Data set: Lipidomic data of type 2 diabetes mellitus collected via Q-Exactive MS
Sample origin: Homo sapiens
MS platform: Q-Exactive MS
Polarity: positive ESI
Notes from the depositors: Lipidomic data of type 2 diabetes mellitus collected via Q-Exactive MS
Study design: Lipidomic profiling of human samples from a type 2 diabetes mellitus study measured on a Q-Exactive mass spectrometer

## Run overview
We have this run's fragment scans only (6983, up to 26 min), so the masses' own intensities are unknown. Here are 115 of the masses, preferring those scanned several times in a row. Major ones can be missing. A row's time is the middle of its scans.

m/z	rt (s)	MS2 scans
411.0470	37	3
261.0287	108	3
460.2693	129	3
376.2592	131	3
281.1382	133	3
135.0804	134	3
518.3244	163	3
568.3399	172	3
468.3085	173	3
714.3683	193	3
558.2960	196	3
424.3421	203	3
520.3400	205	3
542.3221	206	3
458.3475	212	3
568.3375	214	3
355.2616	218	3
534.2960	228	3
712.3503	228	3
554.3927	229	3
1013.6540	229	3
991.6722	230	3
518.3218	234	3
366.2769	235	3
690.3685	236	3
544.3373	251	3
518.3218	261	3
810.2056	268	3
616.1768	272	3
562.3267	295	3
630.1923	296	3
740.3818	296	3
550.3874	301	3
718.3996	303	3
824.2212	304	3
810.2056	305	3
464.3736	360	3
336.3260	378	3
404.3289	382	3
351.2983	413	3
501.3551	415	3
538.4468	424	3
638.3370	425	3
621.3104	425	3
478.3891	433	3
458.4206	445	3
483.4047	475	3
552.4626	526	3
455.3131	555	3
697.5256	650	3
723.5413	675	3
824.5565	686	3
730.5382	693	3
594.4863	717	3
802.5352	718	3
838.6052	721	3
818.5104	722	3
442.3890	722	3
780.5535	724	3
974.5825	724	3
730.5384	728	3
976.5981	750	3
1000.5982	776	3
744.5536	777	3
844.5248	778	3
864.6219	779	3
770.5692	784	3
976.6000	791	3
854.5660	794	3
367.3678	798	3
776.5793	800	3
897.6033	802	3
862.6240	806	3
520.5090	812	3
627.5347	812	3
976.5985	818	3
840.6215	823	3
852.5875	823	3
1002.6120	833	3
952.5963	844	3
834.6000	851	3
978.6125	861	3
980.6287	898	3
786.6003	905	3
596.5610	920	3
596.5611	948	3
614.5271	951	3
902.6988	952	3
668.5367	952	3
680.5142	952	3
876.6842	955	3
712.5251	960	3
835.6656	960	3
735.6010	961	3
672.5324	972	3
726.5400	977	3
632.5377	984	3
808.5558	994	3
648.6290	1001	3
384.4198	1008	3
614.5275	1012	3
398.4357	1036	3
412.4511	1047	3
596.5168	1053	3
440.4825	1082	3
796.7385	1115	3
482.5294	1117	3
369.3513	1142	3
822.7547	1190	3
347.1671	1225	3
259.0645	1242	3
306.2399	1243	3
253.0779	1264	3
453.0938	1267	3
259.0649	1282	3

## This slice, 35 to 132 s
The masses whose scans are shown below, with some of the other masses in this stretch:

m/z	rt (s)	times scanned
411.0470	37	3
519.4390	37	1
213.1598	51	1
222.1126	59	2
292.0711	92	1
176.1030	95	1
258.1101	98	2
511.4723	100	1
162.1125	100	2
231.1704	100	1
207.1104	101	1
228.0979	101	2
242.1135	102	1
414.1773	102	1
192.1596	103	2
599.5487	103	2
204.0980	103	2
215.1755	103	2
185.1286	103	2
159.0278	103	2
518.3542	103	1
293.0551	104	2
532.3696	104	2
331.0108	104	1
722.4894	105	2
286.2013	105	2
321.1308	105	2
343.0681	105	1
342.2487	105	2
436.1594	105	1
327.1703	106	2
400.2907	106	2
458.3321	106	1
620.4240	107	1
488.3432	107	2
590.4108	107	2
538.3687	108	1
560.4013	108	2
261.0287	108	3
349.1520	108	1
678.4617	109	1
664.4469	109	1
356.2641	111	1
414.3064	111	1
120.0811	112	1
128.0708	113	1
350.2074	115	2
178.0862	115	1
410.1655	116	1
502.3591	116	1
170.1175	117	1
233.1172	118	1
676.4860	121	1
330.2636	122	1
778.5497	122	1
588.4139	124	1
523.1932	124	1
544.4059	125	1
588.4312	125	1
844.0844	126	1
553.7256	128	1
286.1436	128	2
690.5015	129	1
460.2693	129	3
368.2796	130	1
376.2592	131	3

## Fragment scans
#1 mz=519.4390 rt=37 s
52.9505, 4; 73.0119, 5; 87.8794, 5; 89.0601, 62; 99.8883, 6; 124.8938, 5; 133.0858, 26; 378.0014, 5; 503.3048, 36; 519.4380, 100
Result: Likely formula C31H60O4 ([M+Na]+, ion C31H60NaO4+). Confidence 0.91. Likely class: Fatty Acyls. Another ion of the same compound would help confirm this.

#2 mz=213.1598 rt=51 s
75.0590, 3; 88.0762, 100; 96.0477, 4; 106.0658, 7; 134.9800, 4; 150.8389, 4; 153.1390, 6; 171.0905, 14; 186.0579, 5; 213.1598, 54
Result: Ion formula probably C11H21N2O2+. The call may need more than this one scan. Confidence 0.84.
Structure candidates for C11H20N2O2 [M+H]+, most likely first: N-cyclohexylmorpholine-4-carboxamide, O=C(NC1CCCCC1)N1CCOCC1: 31% | something else: 69%
Annotated peaks: 88.0762 = C4H10NO+ | 106.0658 = C7H8N+ | 153.1390 = C9H17N2+ (loss of C2H4O2) | 213.1598 = C11H21N2O2+ precursor

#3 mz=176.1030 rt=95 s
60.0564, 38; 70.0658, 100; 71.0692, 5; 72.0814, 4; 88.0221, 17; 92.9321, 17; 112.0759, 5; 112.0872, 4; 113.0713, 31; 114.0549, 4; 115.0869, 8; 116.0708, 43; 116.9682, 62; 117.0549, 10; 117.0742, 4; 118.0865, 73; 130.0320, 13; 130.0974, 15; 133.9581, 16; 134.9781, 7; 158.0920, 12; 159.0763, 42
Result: Likely formula C6H13N3O3 ([M+H]+, ion C6H14N3O3+). Confidence 0.92.
Structure candidates for C6H13N3O3 [M+H]+, most likely first: Citrulline, NC(=O)NCCCC(N)C(=O)O: 34% | 5-Guanidino-2-hydroxypentanoic acid, N=C(N)NCCCC(O)C(=O)O: 6% | something else: 60%
Annotated peaks: 70.0658 = C4H8N+ | 113.0713 = C5H9N2O+ (loss of CH5NO2) | 114.0549 = C5H8NO2+ (loss of CH6N2O) | 115.0869 = C5H11N2O+ (loss of CH3NO2) | 116.0708 = C5H10NO2+ (loss of CH4N2O) | 117.0549 = C5H9O3+ (loss of CH5N3) | 118.0865 = C5H12NO2+ (loss of CH2N2O) | 130.0974 = C5H12N3O+ (loss of CH2O2) | 158.0920 = C6H12N3O2+ (loss of H2O) | 159.0763 = C6H11N2O3+ (loss of NH3)

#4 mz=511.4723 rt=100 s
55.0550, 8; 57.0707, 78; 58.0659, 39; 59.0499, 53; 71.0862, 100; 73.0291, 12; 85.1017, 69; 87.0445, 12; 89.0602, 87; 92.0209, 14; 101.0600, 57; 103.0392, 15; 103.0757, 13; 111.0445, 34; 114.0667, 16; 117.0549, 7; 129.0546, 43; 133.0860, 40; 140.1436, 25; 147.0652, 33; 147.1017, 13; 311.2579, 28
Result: Ion formula probably C32H63O4+. Confidence 0.83. Likely class: Fatty Acyls.
Annotated peaks: 55.0550 = C4H7+ | 57.0707 = C4H9+ | 59.0499 = C3H7O+ | 71.0862 = C5H11+ | 73.0291 = C3H5O2+ | 85.1017 = C6H13+ | 87.0445 = C4H7O2+ | 101.0600 = C5H9O2+ | 103.0392 = C4H7O3+ | 103.0757 = C5H11O2+ | 111.0445 = C6H7O2+ | 117.0549 = C5H9O3+ | 129.0546 = C6H9O3+ | 147.0652 = C6H11O4+ | 147.1017 = C7H15O3+

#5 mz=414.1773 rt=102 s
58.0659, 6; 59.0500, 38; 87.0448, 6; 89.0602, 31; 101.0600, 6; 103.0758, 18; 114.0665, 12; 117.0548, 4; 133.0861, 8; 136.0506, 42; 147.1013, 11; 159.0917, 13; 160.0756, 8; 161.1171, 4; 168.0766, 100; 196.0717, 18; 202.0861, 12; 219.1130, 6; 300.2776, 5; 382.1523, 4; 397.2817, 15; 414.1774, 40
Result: Ion formula probably C20H24N5O5+. Confidence 0.53.
Annotated peaks: 58.0659 = C3H8N+ | 59.0500 = C3H7O+ | 87.0448 = C4H7O2+ | 101.0600 = C5H9O2+ | 103.0758 = C5H11O2+ | 114.0665 = C4H8N3O+ | 117.0548 = C5H9O3+ | 136.0506 = C6H6N3O+ | 147.1013 = C7H15O3+ | 159.0917 = C10H11N2+ | 160.0756 = C10H10NO+ | 161.1171 = C8H17O3+ | 168.0766 = C7H10N3O2+ | 196.0717 = C8H10N3O3+ | 202.0861 = C12H12NO2+ | 219.1130 = C12H15N2O2+ | 414.1774 = C20H24N5O5+ precursor

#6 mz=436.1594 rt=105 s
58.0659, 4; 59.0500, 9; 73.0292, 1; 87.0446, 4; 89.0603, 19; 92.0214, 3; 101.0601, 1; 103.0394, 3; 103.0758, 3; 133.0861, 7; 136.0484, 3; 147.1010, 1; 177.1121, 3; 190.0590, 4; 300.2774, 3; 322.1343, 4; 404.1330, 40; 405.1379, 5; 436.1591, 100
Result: Low-mass fragments fit 133.0861 C6H13O3+, 103.0758 C5H11O2+, 103.0394 C4H7O3+, 89.0603 C4H9O2+, 87.0446 C4H7O2+.

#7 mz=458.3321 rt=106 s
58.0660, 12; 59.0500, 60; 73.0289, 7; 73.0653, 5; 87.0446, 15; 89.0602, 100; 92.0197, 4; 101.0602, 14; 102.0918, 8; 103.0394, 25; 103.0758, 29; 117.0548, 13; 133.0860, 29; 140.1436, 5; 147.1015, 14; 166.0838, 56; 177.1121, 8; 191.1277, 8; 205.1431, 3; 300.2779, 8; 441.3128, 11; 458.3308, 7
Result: Likely formula C21H44O9 ([M+NH4]+, ion C21H48NO9+). Confidence 0.94. Likely class: Organooxygen compounds.
Structure candidates for C21H44O9 [M+NH4]+, most likely first: CCCCOCCOCCOCCOCCOCCOCCOCCOCCOC: 14% | something else: 86%
Annotated peaks: 59.0500 = C3H7O+ | 73.0289 = C3H5O2+ | 73.0653 = C4H9O+ | 87.0446 = C4H7O2+ | 89.0602 = C4H9O2+ | 101.0602 = C5H9O2+ | 103.0394 = C4H7O3+ | 103.0758 = C5H11O2+ | 117.0548 = C5H9O3+ | 133.0860 = C6H13O3+ | 147.1015 = C7H15O3+ | 177.1121 = C8H17O4+ | 191.1277 = C9H19O4+ | 458.3308 = C21H48NO9+ precursor

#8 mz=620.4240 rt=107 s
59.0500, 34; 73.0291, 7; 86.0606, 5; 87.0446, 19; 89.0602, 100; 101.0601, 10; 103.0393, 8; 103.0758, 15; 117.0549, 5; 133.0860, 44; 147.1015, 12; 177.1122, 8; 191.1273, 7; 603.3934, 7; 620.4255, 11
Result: Likely formula C28H58O13 ([M+NH4]+, ion C28H62NO13+). Confidence 0.97. Likely class: Organooxygen compounds.
Annotated peaks: 59.0500 = C3H7O+ | 73.0291 = C3H5O2+ | 87.0446 = C4H7O2+ | 89.0602 = C4H9O2+ | 101.0601 = C5H9O2+ | 103.0393 = C4H7O3+ | 103.0758 = C5H11O2+ | 117.0549 = C5H9O3+ | 133.0860 = C6H13O3+ | 147.1015 = C7H15O3+ | 177.1122 = C8H17O4+ | 620.4255 = C28H62NO13+ precursor

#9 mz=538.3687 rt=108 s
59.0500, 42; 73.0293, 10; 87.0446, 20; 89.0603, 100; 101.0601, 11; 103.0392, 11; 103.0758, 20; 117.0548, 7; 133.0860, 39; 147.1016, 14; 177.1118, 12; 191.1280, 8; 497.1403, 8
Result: Low-mass fragments fit 147.1016 C7H15O3+, 133.0860 C6H13O3+, 117.0548 C5H9O3+, 103.0758 C5H11O2+, 103.0392 C4H7O3+, 101.0601 C5H9O2+, 89.0603 C4H9O2+, 87.0446 C4H7O2+.

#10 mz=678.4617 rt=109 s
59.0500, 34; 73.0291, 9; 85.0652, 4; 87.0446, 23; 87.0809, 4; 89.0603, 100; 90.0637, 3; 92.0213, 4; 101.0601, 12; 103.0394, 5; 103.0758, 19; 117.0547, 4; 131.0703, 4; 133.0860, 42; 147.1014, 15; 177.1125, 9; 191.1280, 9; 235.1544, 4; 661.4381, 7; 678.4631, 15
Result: Likely formula C31H64O14 ([M+NH4]+, ion C31H68NO14+). Confidence 0.94. Likely class: Organooxygen compounds.
Annotated peaks: 59.0500 = C3H7O+ | 73.0291 = C3H5O2+ | 85.0652 = C5H9O+ | 87.0446 = C4H7O2+ | 89.0603 = C4H9O2+ | 101.0601 = C5H9O2+ | 103.0394 = C4H7O3+ | 103.0758 = C5H11O2+ | 131.0703 = C6H11O3+ | 133.0860 = C6H13O3+ | 147.1014 = C7H15O3+ | 177.1125 = C8H17O4+ | 191.1280 = C9H19O4+ | 661.4381 = C31H65O14+ (loss of NH3) | 678.4631 = C31H68NO14+ precursor

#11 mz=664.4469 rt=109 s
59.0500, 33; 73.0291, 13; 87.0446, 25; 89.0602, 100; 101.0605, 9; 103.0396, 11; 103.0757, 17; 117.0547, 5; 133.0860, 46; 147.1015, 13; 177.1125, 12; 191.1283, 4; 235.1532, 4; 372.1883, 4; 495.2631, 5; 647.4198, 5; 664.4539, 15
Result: Likely formula C30H62O14 ([M+NH4]+, ion C30H66NO14+). Confidence 0.95. Likely class: Organooxygen compounds.
Annotated peaks: 59.0500 = C3H7O+ | 73.0291 = C3H5O2+ | 87.0446 = C4H7O2+ | 89.0602 = C4H9O2+ | 101.0605 = C5H9O2+ | 103.0396 = C4H7O3+ | 103.0757 = C5H11O2+ | 117.0547 = C5H9O3+ | 133.0860 = C6H13O3+ | 147.1015 = C7H15O3+ | 177.1125 = C8H17O4+ | 191.1283 = C9H19O4+ | 664.4539 = C30H66NO14+ precursor

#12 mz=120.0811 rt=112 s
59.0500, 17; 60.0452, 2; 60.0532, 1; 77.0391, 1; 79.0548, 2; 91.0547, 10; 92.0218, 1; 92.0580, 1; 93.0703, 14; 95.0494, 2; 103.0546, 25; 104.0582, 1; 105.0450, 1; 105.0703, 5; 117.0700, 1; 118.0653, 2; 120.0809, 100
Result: Ion formula C8H10N+; adduct and structure open. May be an in-source fragment. Confidence 1.00.
Annotated peaks: 79.0548 = C6H7+ (loss of C2H3N) | 91.0547 = C7H7+ (loss of CH3N) | 93.0703 = C7H9+ (loss of HCN) | 103.0546 = C8H7+ (loss of NH3) | 120.0809 = C8H10N+ precursor

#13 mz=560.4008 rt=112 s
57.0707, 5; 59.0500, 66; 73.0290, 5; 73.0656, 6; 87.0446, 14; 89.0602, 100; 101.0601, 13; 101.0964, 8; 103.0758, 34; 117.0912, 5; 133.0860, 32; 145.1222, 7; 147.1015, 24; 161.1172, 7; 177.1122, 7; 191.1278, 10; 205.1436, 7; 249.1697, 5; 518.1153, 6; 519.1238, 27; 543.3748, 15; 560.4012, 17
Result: Likely formula C26H54O11 ([M+NH4]+, ion C26H58NO11+). Confidence 0.94. Likely class: Organooxygen compounds.
Annotated peaks: 57.0707 = C4H9+ | 59.0500 = C3H7O+ | 73.0290 = C3H5O2+ | 73.0656 = C4H9O+ | 87.0446 = C4H7O2+ | 89.0602 = C4H9O2+ | 101.0601 = C5H9O2+ | 101.0964 = C6H13O+ | 103.0758 = C5H11O2+ | 117.0912 = C6H13O2+ | 133.0860 = C6H13O3+ | 145.1222 = C8H17O2+ | 147.1015 = C7H15O3+ | 161.1172 = C8H17O3+ | 177.1122 = C8H17O4+ | 191.1278 = C9H19O4+ | 205.1436 = C10H21O4+ | 249.1697 = C12H25O5+ | 543.3748 = C26H55O11+ (loss of NH3) | 560.4012 = C26H58NO11+ precursor

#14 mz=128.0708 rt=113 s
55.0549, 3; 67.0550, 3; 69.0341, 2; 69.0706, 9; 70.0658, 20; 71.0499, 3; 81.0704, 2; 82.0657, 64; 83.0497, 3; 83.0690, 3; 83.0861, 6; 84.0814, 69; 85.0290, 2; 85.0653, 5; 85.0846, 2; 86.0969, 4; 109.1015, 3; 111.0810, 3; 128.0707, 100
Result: Ion formula C6H10NO2+; adduct and structure open. Confidence 0.99.
Annotated peaks: 55.0549 = C4H7+ (loss of C2H3NO2) | 67.0550 = C5H7+ (loss of CH3NO2) | 69.0706 = C5H9+ (loss of CHNO2) | 70.0658 = C4H8N+ (loss of C2H2O2) | 71.0499 = C4H7O+ (loss of C2H3NO) | 82.0657 = C5H8N+ (loss of CH2O2) | 83.0497 = C5H7O+ (loss of CH3NO) | 84.0814 = C5H10N+ (loss of CO2) | 85.0653 = C5H9O+ (loss of HNCO) | 128.0707 = C6H10NO2+ precursor

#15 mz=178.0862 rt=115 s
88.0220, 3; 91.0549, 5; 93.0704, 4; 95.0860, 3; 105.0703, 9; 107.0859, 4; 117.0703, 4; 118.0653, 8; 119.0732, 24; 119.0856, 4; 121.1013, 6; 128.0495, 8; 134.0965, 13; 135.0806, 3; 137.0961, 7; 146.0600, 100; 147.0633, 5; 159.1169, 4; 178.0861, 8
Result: Ion formula C10H12NO2+; adduct and structure open. Confidence 0.99.
Annotated peaks: 91.0549 = C7H7+ (loss of C3H5NO2) | 105.0703 = C8H9+ (loss of C2H3NO2) | 118.0653 = C8H8N+ (loss of C2H4O2) | 119.0732 = C8H9N+• | 119.0856 = C9H11+ (loss of CHNO2) | 128.0495 = C9H6N+ | 134.0965 = C9H12N+ (loss of CO2) | 146.0600 = C9H8NO+ (loss of CH4O) | 178.0861 = C10H12NO2+ precursor

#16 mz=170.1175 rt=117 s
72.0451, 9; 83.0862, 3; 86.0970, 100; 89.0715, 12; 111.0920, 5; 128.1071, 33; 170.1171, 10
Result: Ion formula C9H16NO2+; adduct and structure open. May be an in-source fragment. Confidence 1.00.
Annotated peaks: 72.0451 = C3H6NO+ (loss of C6H10O) | 86.0970 = C5H12N+ (loss of C4H4O2) | 128.1071 = C7H14NO+ (loss of C2H2O) | 170.1171 = C9H16NO2+ precursor

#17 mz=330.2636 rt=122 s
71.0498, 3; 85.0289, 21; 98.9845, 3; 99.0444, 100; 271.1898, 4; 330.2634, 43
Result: Ion formula C18H36NO4+; adduct and structure open. Confidence 0.91. Likely class: Fatty Acyls. This scan alone may not settle the call.
Annotated peaks: 85.0289 = C4H5O2+ | 99.0444 = C5H7O2+ | 330.2634 = C18H36NO4+ precursor

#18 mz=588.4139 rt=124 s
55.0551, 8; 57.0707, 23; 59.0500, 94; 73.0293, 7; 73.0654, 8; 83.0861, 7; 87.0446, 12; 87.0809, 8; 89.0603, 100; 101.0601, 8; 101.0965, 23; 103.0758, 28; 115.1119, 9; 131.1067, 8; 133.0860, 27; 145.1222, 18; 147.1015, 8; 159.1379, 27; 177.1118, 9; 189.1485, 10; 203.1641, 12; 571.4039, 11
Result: Low-mass fragments fit 133.0860 C6H13O3+, 131.1067 C7H15O2+, 115.1119 C7H15O+, 103.0758 C5H11O2+, 101.0965 C6H13O+, 101.0601 C5H9O2+, 89.0603 C4H9O2+, 87.0809 C5H11O+, 87.0446 C4H7O2+, 83.0861 C6H11+, 73.0654 C4H9O+.

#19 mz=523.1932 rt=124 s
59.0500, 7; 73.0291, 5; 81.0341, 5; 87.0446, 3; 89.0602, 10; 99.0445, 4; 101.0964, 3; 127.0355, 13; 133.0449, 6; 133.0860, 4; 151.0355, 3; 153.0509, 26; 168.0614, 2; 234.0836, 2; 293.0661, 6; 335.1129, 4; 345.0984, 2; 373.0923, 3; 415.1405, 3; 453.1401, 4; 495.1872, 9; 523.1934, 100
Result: [M+H]+ of C23H28F2N6O4S: Ticagrelor, CCCSc1nc(NC2CC2c2ccc(F)c(F)c2)c2nnn(C3CC(OCCO)C(O)C3O)c2n1. Confidence 0.99. Likely class: Thioethers.
Structure candidates for C23H28F2N6O4S [M+H]+, most likely first: Ticagrelor, CCCSc1nc(NC2CC2c2ccc(F)c(F)c2)c2nnn(C3CC(OCCO)C(O)C3O)c2n1: 99% | something else: 1%
Annotated peaks: 59.0500 = C3H7O+ | 73.0291 = C3H5O2+ | 87.0446 = C4H7O2+ | 99.0445 = C5H7O2+ | 101.0964 = C6H13O+ | 127.0355 = C7H5F2+ | 133.0449 = C9H6F+ | 151.0355 = C9H5F2+ | 153.0509 = C9H7F2+ | 168.0614 = C4H11FN3OS+ | 415.1405 = C21H21F2N4OS+ | 523.1934 = C23H29F2N6O4S+ precursor

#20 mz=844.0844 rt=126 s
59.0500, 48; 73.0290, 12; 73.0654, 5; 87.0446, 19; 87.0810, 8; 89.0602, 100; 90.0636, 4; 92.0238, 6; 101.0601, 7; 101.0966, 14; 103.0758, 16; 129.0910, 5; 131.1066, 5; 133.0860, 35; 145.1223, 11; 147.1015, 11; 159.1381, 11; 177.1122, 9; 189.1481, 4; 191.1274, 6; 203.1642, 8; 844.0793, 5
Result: Low-mass fragments fit 159.1381 C9H19O2+, 145.1223 C8H17O2+, 133.0860 C6H13O3+, 131.1066 C7H15O2+, 103.0758 C5H11O2+, 101.0966 C6H13O+, 101.0601 C5H9O2+, 89.0602 C4H9O2+, 87.0810 C5H11O+, 87.0446 C4H7O2+, 73.0654 C4H9O+, 73.0290 C3H5O2+.

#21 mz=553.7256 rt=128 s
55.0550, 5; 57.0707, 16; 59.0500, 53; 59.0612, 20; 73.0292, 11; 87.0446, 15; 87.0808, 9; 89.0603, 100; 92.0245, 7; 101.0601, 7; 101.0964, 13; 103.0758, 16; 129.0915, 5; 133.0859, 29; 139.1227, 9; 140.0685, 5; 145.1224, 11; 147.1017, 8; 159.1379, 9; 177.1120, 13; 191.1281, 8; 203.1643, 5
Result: Low-mass fragments fit 147.1017 C7H15O3+, 145.1224 C8H17O2+, 133.0859 C6H13O3+, 129.0915 C7H13O2+, 103.0758 C5H11O2+, 101.0964 C6H13O+, 101.0601 C5H9O2+, 92.0245 C4H2N3+, 89.0603 C4H9O2+, 87.0808 C5H11O+, 87.0446 C4H7O2+.

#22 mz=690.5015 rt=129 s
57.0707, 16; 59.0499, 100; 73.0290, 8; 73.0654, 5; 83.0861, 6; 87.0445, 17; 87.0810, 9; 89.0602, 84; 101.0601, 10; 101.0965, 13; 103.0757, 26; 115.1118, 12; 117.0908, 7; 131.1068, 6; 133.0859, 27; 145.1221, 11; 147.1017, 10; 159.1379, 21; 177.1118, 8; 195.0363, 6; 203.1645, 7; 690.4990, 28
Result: Likely formula C33H68O13 ([M+NH4]+, ion C33H72NO13+). Confidence 0.97. Likely class: Organooxygen compounds.
Annotated peaks: 57.0707 = C4H9+ | 59.0499 = C3H7O+ | 73.0290 = C3H5O2+ | 73.0654 = C4H9O+ | 83.0861 = C6H11+ | 87.0445 = C4H7O2+ | 87.0810 = C5H11O+ | 89.0602 = C4H9O2+ | 101.0601 = C5H9O2+ | 101.0965 = C6H13O+ | 103.0757 = C5H11O2+ | 115.1118 = C7H15O+ | 117.0908 = C6H13O2+ | 131.1068 = C7H15O2+ | 133.0859 = C6H13O3+ | 145.1221 = C8H17O2+ | 147.1017 = C7H15O3+ | 159.1379 = C9H19O2+ | 177.1118 = C8H17O4+ | 203.1645 = C11H23O3+ | 690.4990 = C33H72NO13+ precursor

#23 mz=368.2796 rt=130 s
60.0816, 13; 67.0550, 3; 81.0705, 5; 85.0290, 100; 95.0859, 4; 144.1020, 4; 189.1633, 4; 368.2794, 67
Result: Ion formula C21H38NO4+; adduct and structure open. Confidence 1.00. Likely class: Fatty Acyls.
Annotated peaks: 60.0816 = C3H10N+ | 81.0705 = C6H9+ | 85.0290 = C4H5O2+ | 368.2794 = C21H38NO4+ precursor

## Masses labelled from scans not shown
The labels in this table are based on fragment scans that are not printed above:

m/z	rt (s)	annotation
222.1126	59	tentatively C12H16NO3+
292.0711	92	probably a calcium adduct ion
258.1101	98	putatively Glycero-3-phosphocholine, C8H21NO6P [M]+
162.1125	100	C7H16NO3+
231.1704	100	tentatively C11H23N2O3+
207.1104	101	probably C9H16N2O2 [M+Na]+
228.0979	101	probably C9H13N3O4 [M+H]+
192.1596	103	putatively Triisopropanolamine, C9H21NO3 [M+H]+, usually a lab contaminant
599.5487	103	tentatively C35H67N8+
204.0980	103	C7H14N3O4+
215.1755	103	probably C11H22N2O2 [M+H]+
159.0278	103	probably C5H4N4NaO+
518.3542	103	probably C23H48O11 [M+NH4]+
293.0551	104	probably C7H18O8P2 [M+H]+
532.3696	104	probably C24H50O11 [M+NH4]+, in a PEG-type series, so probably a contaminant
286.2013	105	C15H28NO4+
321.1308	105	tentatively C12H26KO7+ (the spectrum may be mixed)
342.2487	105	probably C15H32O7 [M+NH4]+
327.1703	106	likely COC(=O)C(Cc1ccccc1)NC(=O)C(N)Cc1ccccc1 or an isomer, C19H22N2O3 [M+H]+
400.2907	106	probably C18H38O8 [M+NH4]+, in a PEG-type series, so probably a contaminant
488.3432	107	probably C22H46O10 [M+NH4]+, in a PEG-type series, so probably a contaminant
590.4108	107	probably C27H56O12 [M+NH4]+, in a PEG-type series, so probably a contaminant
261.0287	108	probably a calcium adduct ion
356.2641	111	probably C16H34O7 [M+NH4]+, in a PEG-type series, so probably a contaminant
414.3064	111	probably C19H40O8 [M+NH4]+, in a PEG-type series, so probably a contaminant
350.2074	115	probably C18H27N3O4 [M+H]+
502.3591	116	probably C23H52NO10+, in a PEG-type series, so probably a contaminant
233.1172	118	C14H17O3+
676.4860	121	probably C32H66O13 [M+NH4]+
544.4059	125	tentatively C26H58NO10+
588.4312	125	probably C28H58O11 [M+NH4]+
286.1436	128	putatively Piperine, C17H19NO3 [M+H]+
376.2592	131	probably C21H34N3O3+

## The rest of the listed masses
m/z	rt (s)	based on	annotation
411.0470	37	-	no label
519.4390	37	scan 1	probably C31H60O4 [M+Na]+
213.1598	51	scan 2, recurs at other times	tentatively C11H21N2O2+ (perhaps background, or a peak's tail)
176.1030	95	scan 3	probably C6H13N3O3 [M+H]+
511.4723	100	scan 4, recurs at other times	tentatively C32H63O4+ (perhaps background, or a peak's tail)
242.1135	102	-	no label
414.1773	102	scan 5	tentatively C20H24N5O5+
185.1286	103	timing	probably [M+H]+ of the molecule that gives 207.1104 (C9H16N2O2)
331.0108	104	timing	probably [M+K]+ of the molecule that gives 293.0551 (C7H18O8P2)
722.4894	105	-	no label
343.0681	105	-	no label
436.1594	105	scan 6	no label
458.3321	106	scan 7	probably C21H44O9 [M+NH4]+, in a PEG-type series, so probably a contaminant
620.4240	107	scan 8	probably C28H58O13 [M+NH4]+, in a PEG-type series, so probably a contaminant
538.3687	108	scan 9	no label
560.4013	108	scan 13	probably C26H54O11 [M+NH4]+
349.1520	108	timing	probably [M+Na]+ of the molecule that gives 327.1703 (likely COC(=O)C(Cc1ccccc1)NC(=O)C(N)Cc1ccccc1 or an isomer)
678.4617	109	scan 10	probably C31H64O14 [M+NH4]+
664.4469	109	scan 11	probably C30H62O14 [M+NH4]+
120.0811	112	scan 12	C8H10N+
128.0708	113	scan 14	C6H10NO2+
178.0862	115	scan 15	C10H12NO2+
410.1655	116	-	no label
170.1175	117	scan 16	C9H16NO2+
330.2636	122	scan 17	probably C18H36NO4+
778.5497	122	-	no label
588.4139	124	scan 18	no label
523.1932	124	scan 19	Ticagrelor, C23H28F2N6O4S [M+H]+
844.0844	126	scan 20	no label
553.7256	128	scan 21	no label
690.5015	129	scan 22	probably C33H68O13 [M+NH4]+
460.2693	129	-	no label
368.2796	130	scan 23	C21H38NO4+

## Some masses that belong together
- At 101 s, 2 masses probably come from one molecule, C9H16N2O2: 207.1104 [M+Na]+ and 185.1286 [M+H]+.
- At 104 s, 2 masses probably come from one molecule, C7H18O8P2: 293.0551 [M+H]+ and 331.0108 [M+K]+.
- At 106 s, 2 masses probably come from one molecule, likely COC(=O)C(Cc1ccccc1)NC(=O)C(N)Cc1ccccc1 or an isomer (C19H22N2O3): 327.1703 [M+H]+ and 349.1520 [M+Na]+.